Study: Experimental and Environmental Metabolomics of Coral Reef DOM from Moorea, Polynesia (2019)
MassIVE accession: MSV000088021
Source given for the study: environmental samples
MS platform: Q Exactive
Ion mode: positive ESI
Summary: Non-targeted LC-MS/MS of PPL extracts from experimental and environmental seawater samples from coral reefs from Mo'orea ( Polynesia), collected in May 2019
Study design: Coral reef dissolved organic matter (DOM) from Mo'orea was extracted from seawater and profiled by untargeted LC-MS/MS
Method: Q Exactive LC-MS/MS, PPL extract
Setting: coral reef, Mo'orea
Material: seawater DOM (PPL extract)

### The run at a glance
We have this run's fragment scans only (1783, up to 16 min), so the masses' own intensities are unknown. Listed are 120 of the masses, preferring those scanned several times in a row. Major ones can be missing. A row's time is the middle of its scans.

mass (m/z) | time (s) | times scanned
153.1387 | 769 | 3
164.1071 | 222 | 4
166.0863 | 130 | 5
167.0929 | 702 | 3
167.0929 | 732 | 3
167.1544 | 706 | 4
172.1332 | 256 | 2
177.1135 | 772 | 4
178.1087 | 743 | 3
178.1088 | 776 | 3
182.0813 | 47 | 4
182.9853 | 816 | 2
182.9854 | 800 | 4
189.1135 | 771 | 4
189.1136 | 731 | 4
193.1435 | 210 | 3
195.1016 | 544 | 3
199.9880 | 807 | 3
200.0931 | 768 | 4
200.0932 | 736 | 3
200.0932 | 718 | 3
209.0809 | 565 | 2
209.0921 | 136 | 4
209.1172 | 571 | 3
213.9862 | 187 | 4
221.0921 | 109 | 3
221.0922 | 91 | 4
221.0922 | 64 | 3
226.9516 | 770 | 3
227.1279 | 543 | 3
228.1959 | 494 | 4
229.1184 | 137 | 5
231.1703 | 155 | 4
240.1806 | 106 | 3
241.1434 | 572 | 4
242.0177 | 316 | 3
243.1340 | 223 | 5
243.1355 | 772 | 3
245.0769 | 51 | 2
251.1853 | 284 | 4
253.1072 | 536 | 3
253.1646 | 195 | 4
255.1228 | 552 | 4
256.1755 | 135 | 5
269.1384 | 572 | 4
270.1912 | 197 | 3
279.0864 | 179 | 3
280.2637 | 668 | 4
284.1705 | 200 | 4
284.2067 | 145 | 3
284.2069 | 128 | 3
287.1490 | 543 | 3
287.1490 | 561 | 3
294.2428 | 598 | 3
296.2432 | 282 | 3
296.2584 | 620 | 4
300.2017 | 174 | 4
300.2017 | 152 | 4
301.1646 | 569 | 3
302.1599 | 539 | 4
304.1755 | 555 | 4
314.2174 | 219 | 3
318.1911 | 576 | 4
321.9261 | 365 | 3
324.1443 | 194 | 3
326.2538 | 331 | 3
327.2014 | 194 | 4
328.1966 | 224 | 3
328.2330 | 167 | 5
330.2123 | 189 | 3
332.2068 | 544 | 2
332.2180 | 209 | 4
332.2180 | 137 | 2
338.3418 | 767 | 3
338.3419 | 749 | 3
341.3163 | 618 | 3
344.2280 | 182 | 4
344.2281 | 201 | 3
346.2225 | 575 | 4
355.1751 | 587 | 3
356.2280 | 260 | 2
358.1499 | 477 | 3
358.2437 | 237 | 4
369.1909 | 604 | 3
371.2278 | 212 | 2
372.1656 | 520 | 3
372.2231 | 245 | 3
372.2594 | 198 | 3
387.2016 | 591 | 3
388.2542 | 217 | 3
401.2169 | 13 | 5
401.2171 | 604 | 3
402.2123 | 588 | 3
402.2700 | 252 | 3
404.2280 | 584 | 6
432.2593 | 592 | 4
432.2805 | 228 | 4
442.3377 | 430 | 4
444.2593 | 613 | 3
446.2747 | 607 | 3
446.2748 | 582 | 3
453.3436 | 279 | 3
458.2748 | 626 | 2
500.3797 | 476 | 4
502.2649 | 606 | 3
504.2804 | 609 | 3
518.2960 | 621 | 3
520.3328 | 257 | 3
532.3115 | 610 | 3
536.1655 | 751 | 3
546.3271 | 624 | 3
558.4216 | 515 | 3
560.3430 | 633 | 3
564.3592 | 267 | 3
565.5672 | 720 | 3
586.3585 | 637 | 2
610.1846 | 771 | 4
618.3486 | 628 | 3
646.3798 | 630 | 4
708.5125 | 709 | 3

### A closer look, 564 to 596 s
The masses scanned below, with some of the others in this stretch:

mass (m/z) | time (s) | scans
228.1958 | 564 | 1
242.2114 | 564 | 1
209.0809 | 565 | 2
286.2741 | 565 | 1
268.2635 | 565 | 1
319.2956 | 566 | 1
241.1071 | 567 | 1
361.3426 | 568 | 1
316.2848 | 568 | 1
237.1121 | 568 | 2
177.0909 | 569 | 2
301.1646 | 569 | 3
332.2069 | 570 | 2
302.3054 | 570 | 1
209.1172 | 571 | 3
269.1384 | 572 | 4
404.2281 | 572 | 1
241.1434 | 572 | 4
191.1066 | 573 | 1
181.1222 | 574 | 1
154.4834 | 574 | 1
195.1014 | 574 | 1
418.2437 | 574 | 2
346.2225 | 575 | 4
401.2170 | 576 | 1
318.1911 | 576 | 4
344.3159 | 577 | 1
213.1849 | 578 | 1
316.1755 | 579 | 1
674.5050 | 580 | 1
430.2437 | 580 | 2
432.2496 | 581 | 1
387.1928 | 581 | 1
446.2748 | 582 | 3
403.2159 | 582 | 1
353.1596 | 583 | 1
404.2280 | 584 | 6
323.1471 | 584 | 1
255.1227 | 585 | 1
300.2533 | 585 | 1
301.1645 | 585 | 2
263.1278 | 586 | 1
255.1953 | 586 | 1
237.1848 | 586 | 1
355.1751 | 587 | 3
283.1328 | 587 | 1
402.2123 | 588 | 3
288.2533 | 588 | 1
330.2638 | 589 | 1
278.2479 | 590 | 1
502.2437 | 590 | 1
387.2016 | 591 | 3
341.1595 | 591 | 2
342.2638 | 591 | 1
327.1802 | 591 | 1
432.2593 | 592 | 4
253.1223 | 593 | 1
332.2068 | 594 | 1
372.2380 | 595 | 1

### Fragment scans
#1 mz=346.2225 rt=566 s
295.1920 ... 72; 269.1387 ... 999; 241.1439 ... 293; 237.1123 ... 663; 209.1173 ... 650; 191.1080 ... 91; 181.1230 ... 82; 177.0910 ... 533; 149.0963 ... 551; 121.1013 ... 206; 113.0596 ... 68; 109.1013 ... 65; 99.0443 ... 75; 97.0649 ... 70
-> Ion C17H32NO6+, likely [M+NH4]+ of C17H28O6; structure open. Confidence 0.91.
Annotated peaks: 269.1387 C14H21O5+; 241.1439 C13H21O4+; 181.1230 C11H17O2+; 177.0910 C11H13O2+; 149.0963 C10H13O+; 121.1013 C9H13+; 113.0596 C6H9O2+; 109.1013 C8H13+; 99.0443 C5H7O2+; 97.0649 C6H9O+

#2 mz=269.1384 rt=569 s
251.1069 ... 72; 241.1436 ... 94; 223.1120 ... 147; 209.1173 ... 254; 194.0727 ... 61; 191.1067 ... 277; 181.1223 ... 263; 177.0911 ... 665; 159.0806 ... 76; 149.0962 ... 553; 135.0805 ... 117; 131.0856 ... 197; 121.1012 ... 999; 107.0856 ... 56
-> Composition C14H21O5+; not identified further. Confidence 1.00.
Annotated peaks: 241.1436 C13H21O4+; 209.1173 C12H17O3+; 191.1067 C12H15O2+; 181.1223 C11H17O2+; 177.0911 C11H13O2+; 159.0806 C11H11O+; 149.0962 C10H13O+; 135.0805 C9H11O+; 131.0856 C10H11+; 121.1012 C9H13+; 107.0856 C8H11+

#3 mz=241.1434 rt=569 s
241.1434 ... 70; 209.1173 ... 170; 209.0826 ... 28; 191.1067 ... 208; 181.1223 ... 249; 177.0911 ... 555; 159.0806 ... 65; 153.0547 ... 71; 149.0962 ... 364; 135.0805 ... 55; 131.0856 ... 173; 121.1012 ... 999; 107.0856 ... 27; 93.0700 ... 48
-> Ion C13H21O4+, likely [M+H]+ of C13H20O4; structure open. Confidence 0.90.
Annotated peaks: 241.1434 C13H21O4+ (precursor); 209.1173 C12H17O3+; 191.1067 C12H15O2+; 181.1223 C11H17O2+; 177.0911 C11H13O2+; 159.0806 C11H11O+; 153.0547 C8H9O3+; 149.0962 C10H13O+; 135.0805 C9H11O+; 131.0856 C10H11+; 121.1012 C9H13+; 93.0700 C7H9+

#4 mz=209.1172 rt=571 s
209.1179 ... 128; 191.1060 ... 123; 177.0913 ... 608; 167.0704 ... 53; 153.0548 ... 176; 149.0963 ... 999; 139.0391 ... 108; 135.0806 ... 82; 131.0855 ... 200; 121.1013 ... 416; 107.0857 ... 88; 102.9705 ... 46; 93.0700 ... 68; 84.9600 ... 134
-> Composition C12H17O3+; not identified further. Confidence 1.00.
Annotated peaks: 209.1179 C12H17O3+ (precursor); 191.1060 C12H15O2+; 177.0913 C11H13O2+; 167.0704 C9H11O3+; 153.0548 C8H9O3+; 149.0963 C10H13O+; 139.0391 C7H7O3+; 135.0806 C9H11O+; 131.0855 C10H11+; 121.1013 C9H13+; 107.0857 C8H11+; 93.0700 C7H9+

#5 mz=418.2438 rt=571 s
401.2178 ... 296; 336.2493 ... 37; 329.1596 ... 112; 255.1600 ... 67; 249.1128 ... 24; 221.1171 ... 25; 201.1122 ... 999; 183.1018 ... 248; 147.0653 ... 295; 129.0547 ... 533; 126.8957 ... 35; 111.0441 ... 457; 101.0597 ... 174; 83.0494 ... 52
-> Tentative: (AA-BD)2 cylic (C20H32O8, [M+NH4]+), O=C1CCCCC(=O)OCCCCOC(=O)CCCCC(=O)OCCCCO1, or a close isomer.
Annotated peaks: 401.2178 C20H33O8+; 255.1600 C14H23O4+; 201.1122 C10H17O4+; 183.1018 C10H15O3+; 147.0653 C6H11O4+; 129.0547 C6H9O3+; 111.0441 C6H7O2+; 101.0597 C5H9O2+; 83.0494 C5H7O+

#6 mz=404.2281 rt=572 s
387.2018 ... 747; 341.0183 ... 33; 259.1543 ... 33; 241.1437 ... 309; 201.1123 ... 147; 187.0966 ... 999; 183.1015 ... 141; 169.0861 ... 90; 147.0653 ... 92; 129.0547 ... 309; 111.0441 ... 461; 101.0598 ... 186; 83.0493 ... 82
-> Ion C19H34NO8+, likely [M+NH4]+ of C19H30O8; structure open. Confidence 1.00.
Annotated peaks: 387.2018 C19H31O8+; 241.1437 C13H21O4+; 201.1123 C10H17O4+; 187.0966 C9H15O4+; 183.1015 C10H15O3+; 169.0861 C9H13O3+; 147.0653 C6H11O4+; 129.0547 C6H9O3+; 111.0441 C6H7O2+; 101.0598 C5H9O2+; 83.0493 C5H7O+

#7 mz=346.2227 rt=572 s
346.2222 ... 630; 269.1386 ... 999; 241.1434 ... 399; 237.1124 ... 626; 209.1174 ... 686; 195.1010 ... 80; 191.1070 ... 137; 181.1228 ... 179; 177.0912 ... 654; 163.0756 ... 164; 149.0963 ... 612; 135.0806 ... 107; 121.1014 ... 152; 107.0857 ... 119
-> Ion C17H32NO6+, likely [M+NH4]+ of C17H28O6; structure open. Confidence 0.90.
Annotated peaks: 346.2222 C17H32NO6+ (precursor); 269.1386 C14H21O5+; 241.1434 C13H21O4+; 181.1228 C11H17O2+; 177.0912 C11H13O2+; 163.0756 C10H11O2+; 149.0963 C10H13O+; 135.0806 C9H11O+; 121.1014 C9H13+; 107.0857 C8H11+

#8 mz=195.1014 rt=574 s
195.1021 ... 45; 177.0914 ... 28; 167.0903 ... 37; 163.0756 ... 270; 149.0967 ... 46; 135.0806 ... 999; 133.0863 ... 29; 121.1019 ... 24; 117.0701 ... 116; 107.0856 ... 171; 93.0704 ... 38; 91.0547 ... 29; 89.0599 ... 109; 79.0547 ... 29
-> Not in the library, but it fragments like 2,6-Dimethoxy-4-methylphenol (COc1cc(C)cc(OC)c1O) offset by +26.0157 = +C2H2. Ion C11H15O3+, neutral C11H14O3. Probably C2H2 more (two carbons and a double bond); the site is not known. The scaffold is a hypothesis.
Annotated peaks: 195.1021 C11H15O3+ (precursor); 163.0756 C10H11O2+; 135.0806 C9H11O+; 117.0701 C9H9+; 107.0856 C8H11+; 93.0704 C7H9+; 91.0547 C7H7+; 79.0547 C6H7+

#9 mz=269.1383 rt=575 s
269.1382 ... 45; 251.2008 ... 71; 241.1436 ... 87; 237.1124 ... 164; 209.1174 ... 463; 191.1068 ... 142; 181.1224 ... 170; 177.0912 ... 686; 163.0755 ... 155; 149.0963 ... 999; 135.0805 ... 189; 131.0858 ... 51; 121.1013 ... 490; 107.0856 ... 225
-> Composition C14H21O5+; not identified further. Confidence 1.00.
Annotated peaks: 269.1382 C14H21O5+ (precursor); 241.1436 C13H21O4+; 237.1124 C13H17O4+; 209.1174 C12H17O3+; 191.1068 C12H15O2+; 181.1224 C11H17O2+; 177.0912 C11H13O2+; 163.0755 C10H11O2+; 149.0963 C10H13O+; 135.0805 C9H11O+; 131.0858 C10H11+; 121.1013 C9H13+; 107.0856 C8H11+

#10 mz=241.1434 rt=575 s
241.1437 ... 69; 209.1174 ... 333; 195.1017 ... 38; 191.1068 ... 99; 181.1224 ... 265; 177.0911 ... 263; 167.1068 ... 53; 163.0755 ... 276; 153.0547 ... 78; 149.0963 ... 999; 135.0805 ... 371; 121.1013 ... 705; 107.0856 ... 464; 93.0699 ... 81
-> Ion C13H21O4+, likely [M+H]+ of C13H20O4; structure open. Confidence 0.93.
Annotated peaks: 241.1437 C13H21O4+ (precursor); 209.1174 C12H17O3+; 191.1068 C12H15O2+; 181.1224 C11H17O2+; 177.0911 C11H13O2+; 167.1068 C10H15O2+; 163.0755 C10H11O2+; 153.0547 C8H9O3+; 149.0963 C10H13O+; 135.0805 C9H11O+; 121.1013 C9H13+; 107.0856 C8H11+; 93.0699 C7H9+

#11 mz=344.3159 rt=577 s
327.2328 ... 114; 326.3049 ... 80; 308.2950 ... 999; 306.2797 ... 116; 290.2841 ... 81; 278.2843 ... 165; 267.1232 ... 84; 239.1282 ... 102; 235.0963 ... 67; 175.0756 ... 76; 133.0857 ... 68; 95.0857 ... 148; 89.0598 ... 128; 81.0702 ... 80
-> Ion C20H42NO3+, likely [M+H]+ of C20H41NO3; structure open. Confidence 0.85.
Annotated peaks: 326.3049 C20H40NO2+; 308.2950 C20H38NO+; 290.2841 C20H36N+; 278.2843 C19H36N+; 95.0857 C7H11+; 81.0702 C6H9+

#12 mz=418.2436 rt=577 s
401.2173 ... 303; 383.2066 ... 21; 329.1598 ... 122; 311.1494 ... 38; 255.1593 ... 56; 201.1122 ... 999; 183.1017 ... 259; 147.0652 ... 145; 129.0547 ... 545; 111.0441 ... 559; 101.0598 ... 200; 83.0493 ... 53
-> [M+NH4]+ of C20H32O8. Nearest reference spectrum (AA-BD)2 cylic, O=C1CCCCC(=O)OCCCCOC(=O)CCCCC(=O)OCCCCO1; the fit is partial, so an isomer is as likely.
Annotated peaks: 401.2173 C20H33O8+; 255.1593 C14H23O4+; 201.1122 C10H17O4+; 183.1017 C10H15O3+; 147.0652 C6H11O4+; 129.0547 C6H9O3+; 111.0441 C6H7O2+; 101.0598 C5H9O2+; 83.0493 C5H7O+

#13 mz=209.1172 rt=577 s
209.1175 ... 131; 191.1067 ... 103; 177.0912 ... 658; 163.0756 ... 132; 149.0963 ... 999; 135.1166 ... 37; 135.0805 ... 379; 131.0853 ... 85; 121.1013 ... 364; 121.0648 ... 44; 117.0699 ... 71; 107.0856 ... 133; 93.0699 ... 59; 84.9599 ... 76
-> Composition C12H17O3+; not identified further. Confidence 1.00.
Annotated peaks: 209.1175 C12H17O3+ (precursor); 191.1067 C12H15O2+; 177.0912 C11H13O2+; 163.0756 C10H11O2+; 149.0963 C10H13O+; 135.0805 C9H11O+; 131.0853 C10H11+; 121.1013 C9H13+; 121.0648 C8H9O+; 117.0699 C9H9+; 107.0856 C8H11+; 93.0699 C7H9+

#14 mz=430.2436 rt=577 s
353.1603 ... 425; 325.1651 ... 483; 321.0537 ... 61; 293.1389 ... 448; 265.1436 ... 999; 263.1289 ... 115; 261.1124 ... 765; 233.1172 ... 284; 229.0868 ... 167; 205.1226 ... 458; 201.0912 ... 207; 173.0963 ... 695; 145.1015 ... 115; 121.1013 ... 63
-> Ion C21H36NO8+, likely [M+NH4]+ of C21H32O8; structure open. Confidence 0.93.
Annotated peaks: 353.1603 C18H25O7+; 325.1651 C17H25O6+; 265.1436 C15H21O4+; 233.1172 C14H17O3+; 229.0868 C14H13O3+; 205.1226 C13H17O2+; 201.0912 C13H13O2+; 173.0963 C12H13O+; 145.1015 C11H13+; 121.1013 C9H13+

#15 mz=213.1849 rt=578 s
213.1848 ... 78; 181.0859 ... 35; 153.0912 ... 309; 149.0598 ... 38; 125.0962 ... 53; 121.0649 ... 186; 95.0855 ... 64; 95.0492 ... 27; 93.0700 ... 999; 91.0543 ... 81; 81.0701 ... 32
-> Ion C13H25O2+, likely [M+H]+ of C13H24O2; structure open. Confidence 0.71.
Annotated peaks: 213.1848 C13H25O2+ (precursor); 125.0962 C8H13O+; 95.0855 C7H11+; 93.0700 C7H9+; 91.0543 C7H7+

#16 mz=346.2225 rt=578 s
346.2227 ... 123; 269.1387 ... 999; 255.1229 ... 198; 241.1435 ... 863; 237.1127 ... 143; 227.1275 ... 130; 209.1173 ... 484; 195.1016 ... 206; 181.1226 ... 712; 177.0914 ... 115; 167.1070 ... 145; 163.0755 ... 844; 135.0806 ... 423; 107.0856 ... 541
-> Best ion formula, uncertain: C17H32NO6+. Confidence 0.57.
Annotated peaks: 346.2227 C17H32NO6+ (precursor); 269.1387 C14H21O5+; 241.1435 C13H21O4+; 227.1275 C12H19O4+; 181.1226 C11H17O2+; 177.0914 C11H13O2+; 167.1070 C10H15O2+; 163.0755 C10H11O2+; 135.0806 C9H11O+; 107.0856 C8H11+

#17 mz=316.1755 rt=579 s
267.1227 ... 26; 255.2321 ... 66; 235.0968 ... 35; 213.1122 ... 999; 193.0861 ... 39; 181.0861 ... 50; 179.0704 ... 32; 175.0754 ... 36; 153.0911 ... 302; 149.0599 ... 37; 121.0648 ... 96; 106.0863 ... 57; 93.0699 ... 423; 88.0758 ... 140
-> Ion C15H26NO6+, likely [M+NH4]+ of C15H22O6; structure open. Confidence 0.99.
Annotated peaks: 213.1122 C11H17O4+; 181.0861 C10H13O3+; 153.0911 C9H13O2+; 121.0648 C8H9O+; 93.0699 C7H9+

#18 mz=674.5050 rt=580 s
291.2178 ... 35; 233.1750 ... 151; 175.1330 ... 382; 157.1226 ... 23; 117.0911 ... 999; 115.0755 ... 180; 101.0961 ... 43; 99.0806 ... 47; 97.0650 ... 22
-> [M+NH4]+ of C33H68O12, probably PPG (11), CC(O)COC(C)COC(C)COC(C)COC(C)COC(C)COC(C)COC(C)COC(C)COC(C)COC(C)CO. Confidence 0.71. Class: Organooxygen compounds.
Annotated peaks: 233.1750 C12H25O4+; 175.1330 C9H19O3+; 117.0911 C6H13O2+; 115.0755 C6H11O2+; 101.0961 C6H13O+; 99.0806 C6H11O+
Possible structures for C33H68O12 [M+NH4]+ (probability): PPG (11), CC(O)COC(C)COC(C)COC(C)COC(C)COC(C)COC(C)COC(C)COC(C)COC(C)COC(C)CO, p=0.71; other, p=0.29

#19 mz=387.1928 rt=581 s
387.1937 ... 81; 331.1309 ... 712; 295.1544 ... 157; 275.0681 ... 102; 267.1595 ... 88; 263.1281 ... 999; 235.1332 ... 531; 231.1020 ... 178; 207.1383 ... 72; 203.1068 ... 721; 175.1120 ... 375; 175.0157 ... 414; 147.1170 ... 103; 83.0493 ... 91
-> Best ion formula, uncertain: C21H27N2O5+. This scan alone may not settle the call. Confidence 0.68.
Annotated peaks: 387.1937 C21H27N2O5+ (precursor); 295.1544 C16H23O5+; 267.1595 C15H23O4+; 263.1281 C15H19O4+; 235.1332 C14H19O3+; 231.1020 C14H15O3+; 207.1383 C13H19O2+; 203.1068 C13H15O2+; 175.1120 C12H15O+; 147.1170 C11H15+; 83.0493 C5H7O+

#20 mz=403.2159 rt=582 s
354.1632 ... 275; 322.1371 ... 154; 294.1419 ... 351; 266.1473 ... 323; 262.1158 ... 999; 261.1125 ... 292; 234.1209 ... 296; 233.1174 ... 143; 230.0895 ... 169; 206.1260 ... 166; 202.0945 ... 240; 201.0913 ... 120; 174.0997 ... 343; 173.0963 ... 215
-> Composition C19H32NO8+; not identified further. What was isolated is the M+1 isotope of that ion.

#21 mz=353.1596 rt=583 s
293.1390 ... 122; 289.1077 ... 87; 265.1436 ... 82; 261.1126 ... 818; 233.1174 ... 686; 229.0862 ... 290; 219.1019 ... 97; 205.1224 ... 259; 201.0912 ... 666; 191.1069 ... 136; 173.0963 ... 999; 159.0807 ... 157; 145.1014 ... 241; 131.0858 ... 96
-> Ion C18H25O7+, likely [M+H]+ of C18H24O7; structure open. Confidence 0.91.
Annotated peaks: 293.1390 C16H21O5+; 289.1077 C16H17O5+; 265.1436 C15H21O4+; 261.1126 C15H17O4+; 233.1174 C14H17O3+; 219.1019 C13H15O3+; 205.1224 C13H17O2+; 201.0912 C13H13O2+; 191.1069 C12H15O2+; 173.0963 C12H13O+; 159.0807 C11H11O+; 145.1014 C11H13+; 131.0858 C10H11+

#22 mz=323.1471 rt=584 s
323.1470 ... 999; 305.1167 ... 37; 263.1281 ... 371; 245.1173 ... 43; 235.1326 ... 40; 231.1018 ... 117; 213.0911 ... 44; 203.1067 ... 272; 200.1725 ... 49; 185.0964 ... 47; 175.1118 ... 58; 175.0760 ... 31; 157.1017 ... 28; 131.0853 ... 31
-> Best ion formula, uncertain: C15H24NaO6+. Another ion of the same compound would help confirm this. Confidence 0.61.
Annotated peaks: 323.1470 C15H24NaO6+ (precursor); 263.1281 C15H19O4+; 245.1173 C15H17O3+; 235.1326 C14H19O3+; 231.1018 C14H15O3+; 213.0911 C14H13O2+; 203.1067 C13H15O2+; 185.0964 C13H13O+; 175.1118 C12H15O+; 175.0760 C11H11O2+; 157.1017 C12H13+; 131.0853 C10H11+

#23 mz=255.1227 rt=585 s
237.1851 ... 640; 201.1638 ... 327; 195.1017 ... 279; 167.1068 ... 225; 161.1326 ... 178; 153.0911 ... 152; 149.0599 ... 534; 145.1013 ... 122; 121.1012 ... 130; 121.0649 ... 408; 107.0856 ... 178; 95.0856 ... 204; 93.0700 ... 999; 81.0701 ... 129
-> Composition C13H19O5+; not identified further. Confidence 0.97.
Annotated peaks: 195.1017 C11H15O3+; 167.1068 C10H15O2+; 153.0911 C9H13O2+; 149.0599 C9H9O2+; 145.1013 C11H13+; 121.1012 C9H13+; 121.0649 C8H9O+; 107.0856 C8H11+; 95.0856 C7H11+; 93.0700 C7H9+; 81.0701 C6H9+

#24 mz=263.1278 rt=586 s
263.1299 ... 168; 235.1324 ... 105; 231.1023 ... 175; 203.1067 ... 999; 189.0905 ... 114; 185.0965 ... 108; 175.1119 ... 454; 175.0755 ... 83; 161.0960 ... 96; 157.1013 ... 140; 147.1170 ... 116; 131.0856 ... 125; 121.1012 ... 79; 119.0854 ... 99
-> Composition C15H19O4+; not identified further. Confidence 1.00.
Annotated peaks: 263.1299 C15H19O4+ (precursor); 235.1324 C14H19O3+; 231.1023 C14H15O3+; 203.1067 C13H15O2+; 189.0905 C12H13O2+; 185.0965 C13H13O+; 175.1119 C12H15O+; 175.0755 C11H11O2+; 161.0960 C11H13O+; 157.1013 C12H13+; 147.1170 C11H15+; 131.0856 C10H11+; 121.1012 C9H13+; 119.0854 C9H11+

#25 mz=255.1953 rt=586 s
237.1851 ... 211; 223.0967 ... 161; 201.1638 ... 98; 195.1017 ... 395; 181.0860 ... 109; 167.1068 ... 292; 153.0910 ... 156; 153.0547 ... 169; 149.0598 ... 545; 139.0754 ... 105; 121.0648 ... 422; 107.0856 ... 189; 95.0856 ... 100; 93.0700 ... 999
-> Composition C15H27O3+; not identified further. Confidence 1.00.
Annotated peaks: 237.1851 C15H25O2+; 201.1638 C15H21+; 167.1068 C10H15O2+; 153.0910 C9H13O2+; 139.0754 C8H11O2+; 121.0648 C8H9O+; 107.0856 C8H11+; 95.0856 C7H11+; 93.0700 C7H9+

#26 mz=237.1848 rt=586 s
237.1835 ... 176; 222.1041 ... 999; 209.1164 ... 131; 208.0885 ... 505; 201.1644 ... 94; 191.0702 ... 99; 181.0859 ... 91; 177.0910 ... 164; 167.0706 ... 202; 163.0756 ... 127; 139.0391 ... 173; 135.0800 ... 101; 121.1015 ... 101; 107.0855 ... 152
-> Best ion formula, uncertain: C15H25O2+. Much of the strong signal is not assigned to this ion.

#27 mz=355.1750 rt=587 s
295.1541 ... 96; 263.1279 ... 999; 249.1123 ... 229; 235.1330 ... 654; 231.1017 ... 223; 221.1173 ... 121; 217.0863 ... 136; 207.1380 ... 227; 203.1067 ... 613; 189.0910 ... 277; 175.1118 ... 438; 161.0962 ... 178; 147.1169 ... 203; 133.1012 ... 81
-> Ion C18H27O7+, likely [M+H]+ of C18H26O7; structure open. Confidence 0.95.
Annotated peaks: 295.1541 C16H23O5+; 263.1279 C15H19O4+; 249.1123 C14H17O4+; 235.1330 C14H19O3+; 221.1173 C13H17O3+; 207.1380 C13H19O2+; 203.1067 C13H15O2+; 189.0910 C12H13O2+; 175.1118 C12H15O+; 161.0962 C11H13O+; 147.1169 C11H15+; 133.1012 C10H13+

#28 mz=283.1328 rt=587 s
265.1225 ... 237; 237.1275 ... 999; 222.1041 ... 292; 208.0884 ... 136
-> Ion C18H19O3+, likely [M+H]+ of C18H18O3; structure open. Confidence 0.76.
Annotated peaks: 265.1225 C18H17O2+; 237.1275 C17H17O+; 222.1041 C16H14O+•; 208.0884 C15H12O+•

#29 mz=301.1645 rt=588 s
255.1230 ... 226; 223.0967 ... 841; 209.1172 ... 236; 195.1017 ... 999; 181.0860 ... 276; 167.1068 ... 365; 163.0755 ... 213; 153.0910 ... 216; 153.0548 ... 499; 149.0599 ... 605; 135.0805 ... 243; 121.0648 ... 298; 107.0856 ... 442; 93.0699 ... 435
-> Ion C15H25O6+, likely [M+H]+ of C15H24O6; structure open. Confidence 0.94.
Annotated peaks: 255.1230 C13H19O5+; 223.0967 C12H15O4+; 209.1172 C12H17O3+; 195.1017 C11H15O3+; 181.0860 C10H13O3+; 167.1068 C10H15O2+; 163.0755 C10H11O2+; 153.0910 C9H13O2+; 153.0548 C8H9O3+; 149.0599 C9H9O2+; 135.0805 C9H11O+; 121.0648 C8H9O+; 107.0856 C8H11+; 93.0699 C7H9+

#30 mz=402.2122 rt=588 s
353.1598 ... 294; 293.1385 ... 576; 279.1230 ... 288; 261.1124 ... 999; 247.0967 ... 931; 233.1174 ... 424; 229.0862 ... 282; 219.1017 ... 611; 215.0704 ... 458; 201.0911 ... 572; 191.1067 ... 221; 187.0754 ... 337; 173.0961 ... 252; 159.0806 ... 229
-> Ion C19H32NO8+, likely [M+NH4]+ of C19H28O8; structure open. Confidence 0.94.
Annotated peaks: 353.1598 C18H25O7+; 293.1385 C16H21O5+; 219.1017 C13H15O3+; 215.0704 C13H11O3+; 201.0911 C13H13O2+; 191.1067 C12H15O2+; 187.0754 C12H11O2+; 173.0961 C12H13O+; 159.0806 C11H11O+

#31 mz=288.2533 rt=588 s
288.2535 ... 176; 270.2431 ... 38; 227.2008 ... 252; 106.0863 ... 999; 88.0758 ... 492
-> [M+H]+ of C16H33NO3: Lauryl diethanolamide, CCCCCCCCCCCC(=O)N(CCO)CCO, or an isomer much like it. Confidence 0.99. Class: Fatty Acyls.
Annotated peaks: 288.2535 C16H34NO3+ (precursor); 227.2008 C14H27O2+; 106.0863 C4H12NO2+; 88.0758 C4H10NO+
Possible structures for C16H33NO3 [M+H]+ (probability): Lauryl diethanolamide, CCCCCCCCCCCC(=O)N(CCO)CCO, p=0.10; other, p=0.90

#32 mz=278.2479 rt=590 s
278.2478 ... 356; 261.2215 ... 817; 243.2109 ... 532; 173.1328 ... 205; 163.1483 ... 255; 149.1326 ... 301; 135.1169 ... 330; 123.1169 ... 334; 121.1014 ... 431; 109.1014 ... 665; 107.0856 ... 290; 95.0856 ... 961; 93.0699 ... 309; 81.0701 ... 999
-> Composition C18H32NO+; not identified further. Confidence 0.96.
Annotated peaks: 278.2478 C18H32NO+ (precursor); 261.2215 C18H29O+; 243.2109 C18H27+; 163.1483 C12H19+; 149.1326 C11H17+; 135.1169 C10H15+; 123.1169 C9H15+; 121.1014 C9H13+; 109.1014 C8H13+; 107.0856 C8H11+; 95.0856 C7H11+; 93.0699 C7H9+; 81.0701 C6H9+

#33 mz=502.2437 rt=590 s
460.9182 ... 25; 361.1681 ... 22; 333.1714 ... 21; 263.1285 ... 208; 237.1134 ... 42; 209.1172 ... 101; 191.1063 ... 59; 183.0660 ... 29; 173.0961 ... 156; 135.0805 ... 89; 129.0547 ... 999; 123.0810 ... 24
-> Ion C27H36NO8+, likely [M+NH4]+ of C27H32O8; structure open. Confidence 0.98. Class: Benzene and substituted derivatives.
Annotated peaks: 263.1285 C15H19O4+; 237.1134 C13H17O4+; 209.1172 C12H17O3+; 191.1063 C12H15O2+; 173.0961 C12H13O+; 135.0805 C9H11O+; 129.0547 C6H9O3+
Possible structures for C27H32O8 [M+NH4]+ (probability): C=CC(=O)OCC(O)COc1ccc(C(C)(C)c2ccc(OCC(O)COC(=O)C=C)cc2)cc1, p=0.45; C=CC(=O)OCC(O)COc1ccccc1C(C)(C)c1ccccc1OCC(O)COC(=O)C=C, p=0.05; other, p=0.50

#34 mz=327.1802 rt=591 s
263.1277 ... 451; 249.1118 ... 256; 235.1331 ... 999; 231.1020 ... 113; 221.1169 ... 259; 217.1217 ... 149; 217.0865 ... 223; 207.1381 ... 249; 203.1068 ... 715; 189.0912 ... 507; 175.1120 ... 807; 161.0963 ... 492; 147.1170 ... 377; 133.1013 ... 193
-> Ion C17H27O6+, likely [M+H]+ of C17H26O6; structure open. Confidence 0.93.
Annotated peaks: 263.1277 C15H19O4+; 249.1118 C14H17O4+; 235.1331 C14H19O3+; 231.1020 C14H15O3+; 221.1169 C13H17O3+; 217.1217 C14H17O2+; 207.1381 C13H19O2+; 175.1120 C12H15O+; 161.0963 C11H13O+; 147.1170 C11H15+; 133.1013 C10H13+

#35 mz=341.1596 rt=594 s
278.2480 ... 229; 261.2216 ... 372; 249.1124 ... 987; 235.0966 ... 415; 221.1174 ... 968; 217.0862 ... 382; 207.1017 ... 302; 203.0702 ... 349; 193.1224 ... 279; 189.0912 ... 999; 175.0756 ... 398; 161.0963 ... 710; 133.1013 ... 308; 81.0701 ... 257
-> Ion C17H25O7+, likely [M+H]+ of C17H24O7; structure open. Confidence 0.95.
Annotated peaks: 249.1124 C14H17O4+; 235.0966 C13H15O4+; 221.1174 C13H17O3+; 207.1017 C12H15O3+; 193.1224 C12H17O2+; 189.0912 C12H13O2+; 175.0756 C11H11O2+; 161.0963 C11H13O+; 133.1013 C10H13+; 81.0701 C6H9+

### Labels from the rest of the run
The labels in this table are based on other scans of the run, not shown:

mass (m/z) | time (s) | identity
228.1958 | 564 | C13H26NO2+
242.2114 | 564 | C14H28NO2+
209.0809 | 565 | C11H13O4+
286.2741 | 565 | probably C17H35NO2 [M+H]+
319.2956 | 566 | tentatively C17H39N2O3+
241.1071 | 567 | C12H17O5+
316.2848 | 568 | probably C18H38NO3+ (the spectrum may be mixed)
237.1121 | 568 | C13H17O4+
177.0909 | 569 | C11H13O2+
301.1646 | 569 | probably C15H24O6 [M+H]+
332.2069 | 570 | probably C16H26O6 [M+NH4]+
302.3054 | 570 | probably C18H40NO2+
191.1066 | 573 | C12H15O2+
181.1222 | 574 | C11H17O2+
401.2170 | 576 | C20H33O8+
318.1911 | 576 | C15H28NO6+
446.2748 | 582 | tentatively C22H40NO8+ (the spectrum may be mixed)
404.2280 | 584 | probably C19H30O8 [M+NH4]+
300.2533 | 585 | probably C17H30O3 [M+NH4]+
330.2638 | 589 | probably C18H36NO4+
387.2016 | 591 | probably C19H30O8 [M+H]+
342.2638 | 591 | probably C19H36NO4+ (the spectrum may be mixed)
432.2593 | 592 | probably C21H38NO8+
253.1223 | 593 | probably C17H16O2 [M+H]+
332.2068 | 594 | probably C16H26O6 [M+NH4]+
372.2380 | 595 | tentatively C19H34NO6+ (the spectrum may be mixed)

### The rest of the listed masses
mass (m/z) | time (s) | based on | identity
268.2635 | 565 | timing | probably [M+H-H2O]+ of the molecule that gives 286.2741 (C17H35NO2)
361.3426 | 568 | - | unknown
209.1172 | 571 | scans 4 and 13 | C12H17O3+
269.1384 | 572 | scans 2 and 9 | C14H21O5+
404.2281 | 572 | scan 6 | probably C19H30O8 [M+NH4]+
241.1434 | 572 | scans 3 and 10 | probably C13H20O4 [M+H]+
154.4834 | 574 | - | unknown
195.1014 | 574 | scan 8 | C11H15O3+
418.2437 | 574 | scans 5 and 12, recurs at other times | tentatively (AA-BD)2 cylic or an isomer, C20H32O8 [M+NH4]+, usually a lab contaminant (perhaps background, or a peak's tail)
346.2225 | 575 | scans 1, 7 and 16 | probably C17H28O6 [M+NH4]+
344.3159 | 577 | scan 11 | probably C20H41NO3 [M+H]+
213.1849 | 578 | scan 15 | probably C13H24O2 [M+H]+
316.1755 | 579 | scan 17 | probably C15H22O6 [M+NH4]+
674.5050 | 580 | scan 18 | likely PPG (11), C33H68O12 [M+NH4]+, usually a lab contaminant
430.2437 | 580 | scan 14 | probably C21H32O8 [M+NH4]+
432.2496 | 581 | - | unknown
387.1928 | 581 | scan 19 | tentatively C21H27N2O5+
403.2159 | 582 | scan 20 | perhaps an isotope peak of C19H32NO8+
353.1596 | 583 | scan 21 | probably C18H24O7 [M+H]+
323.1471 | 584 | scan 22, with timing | probably [M+Na]+ of the molecule that gives 301.1645 (C15H24O6)
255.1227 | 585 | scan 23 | C13H19O5+
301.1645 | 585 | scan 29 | probably C15H24O6 [M+H]+
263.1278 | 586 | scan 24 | C15H19O4+
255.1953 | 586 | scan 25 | C15H27O3+
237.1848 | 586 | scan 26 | tentatively C15H25O2+ (the spectrum may be mixed)
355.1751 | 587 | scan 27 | probably C18H26O7 [M+H]+
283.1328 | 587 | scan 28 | probably C18H18O3 [M+H]+
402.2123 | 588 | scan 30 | probably C19H28O8 [M+NH4]+
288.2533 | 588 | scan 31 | Lauryl diethanolamide or an isomer, C16H33NO3 [M+H]+, usually a lab contaminant
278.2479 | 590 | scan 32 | C18H32NO+
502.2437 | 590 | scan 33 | probably C27H32O8 [M+NH4]+
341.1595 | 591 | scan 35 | probably C17H24O7 [M+H]+
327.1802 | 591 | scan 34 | probably C17H26O6 [M+H]+

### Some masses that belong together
- At 565 s, 2 masses probably come from one molecule, C17H35NO2: 286.2741 [M+H]+ and 268.2635 [M+H-H2O]+.
- At 585 s, 2 masses probably come from one molecule, C15H24O6: 301.1645 [M+H]+ and 323.1471 [M+Na]+.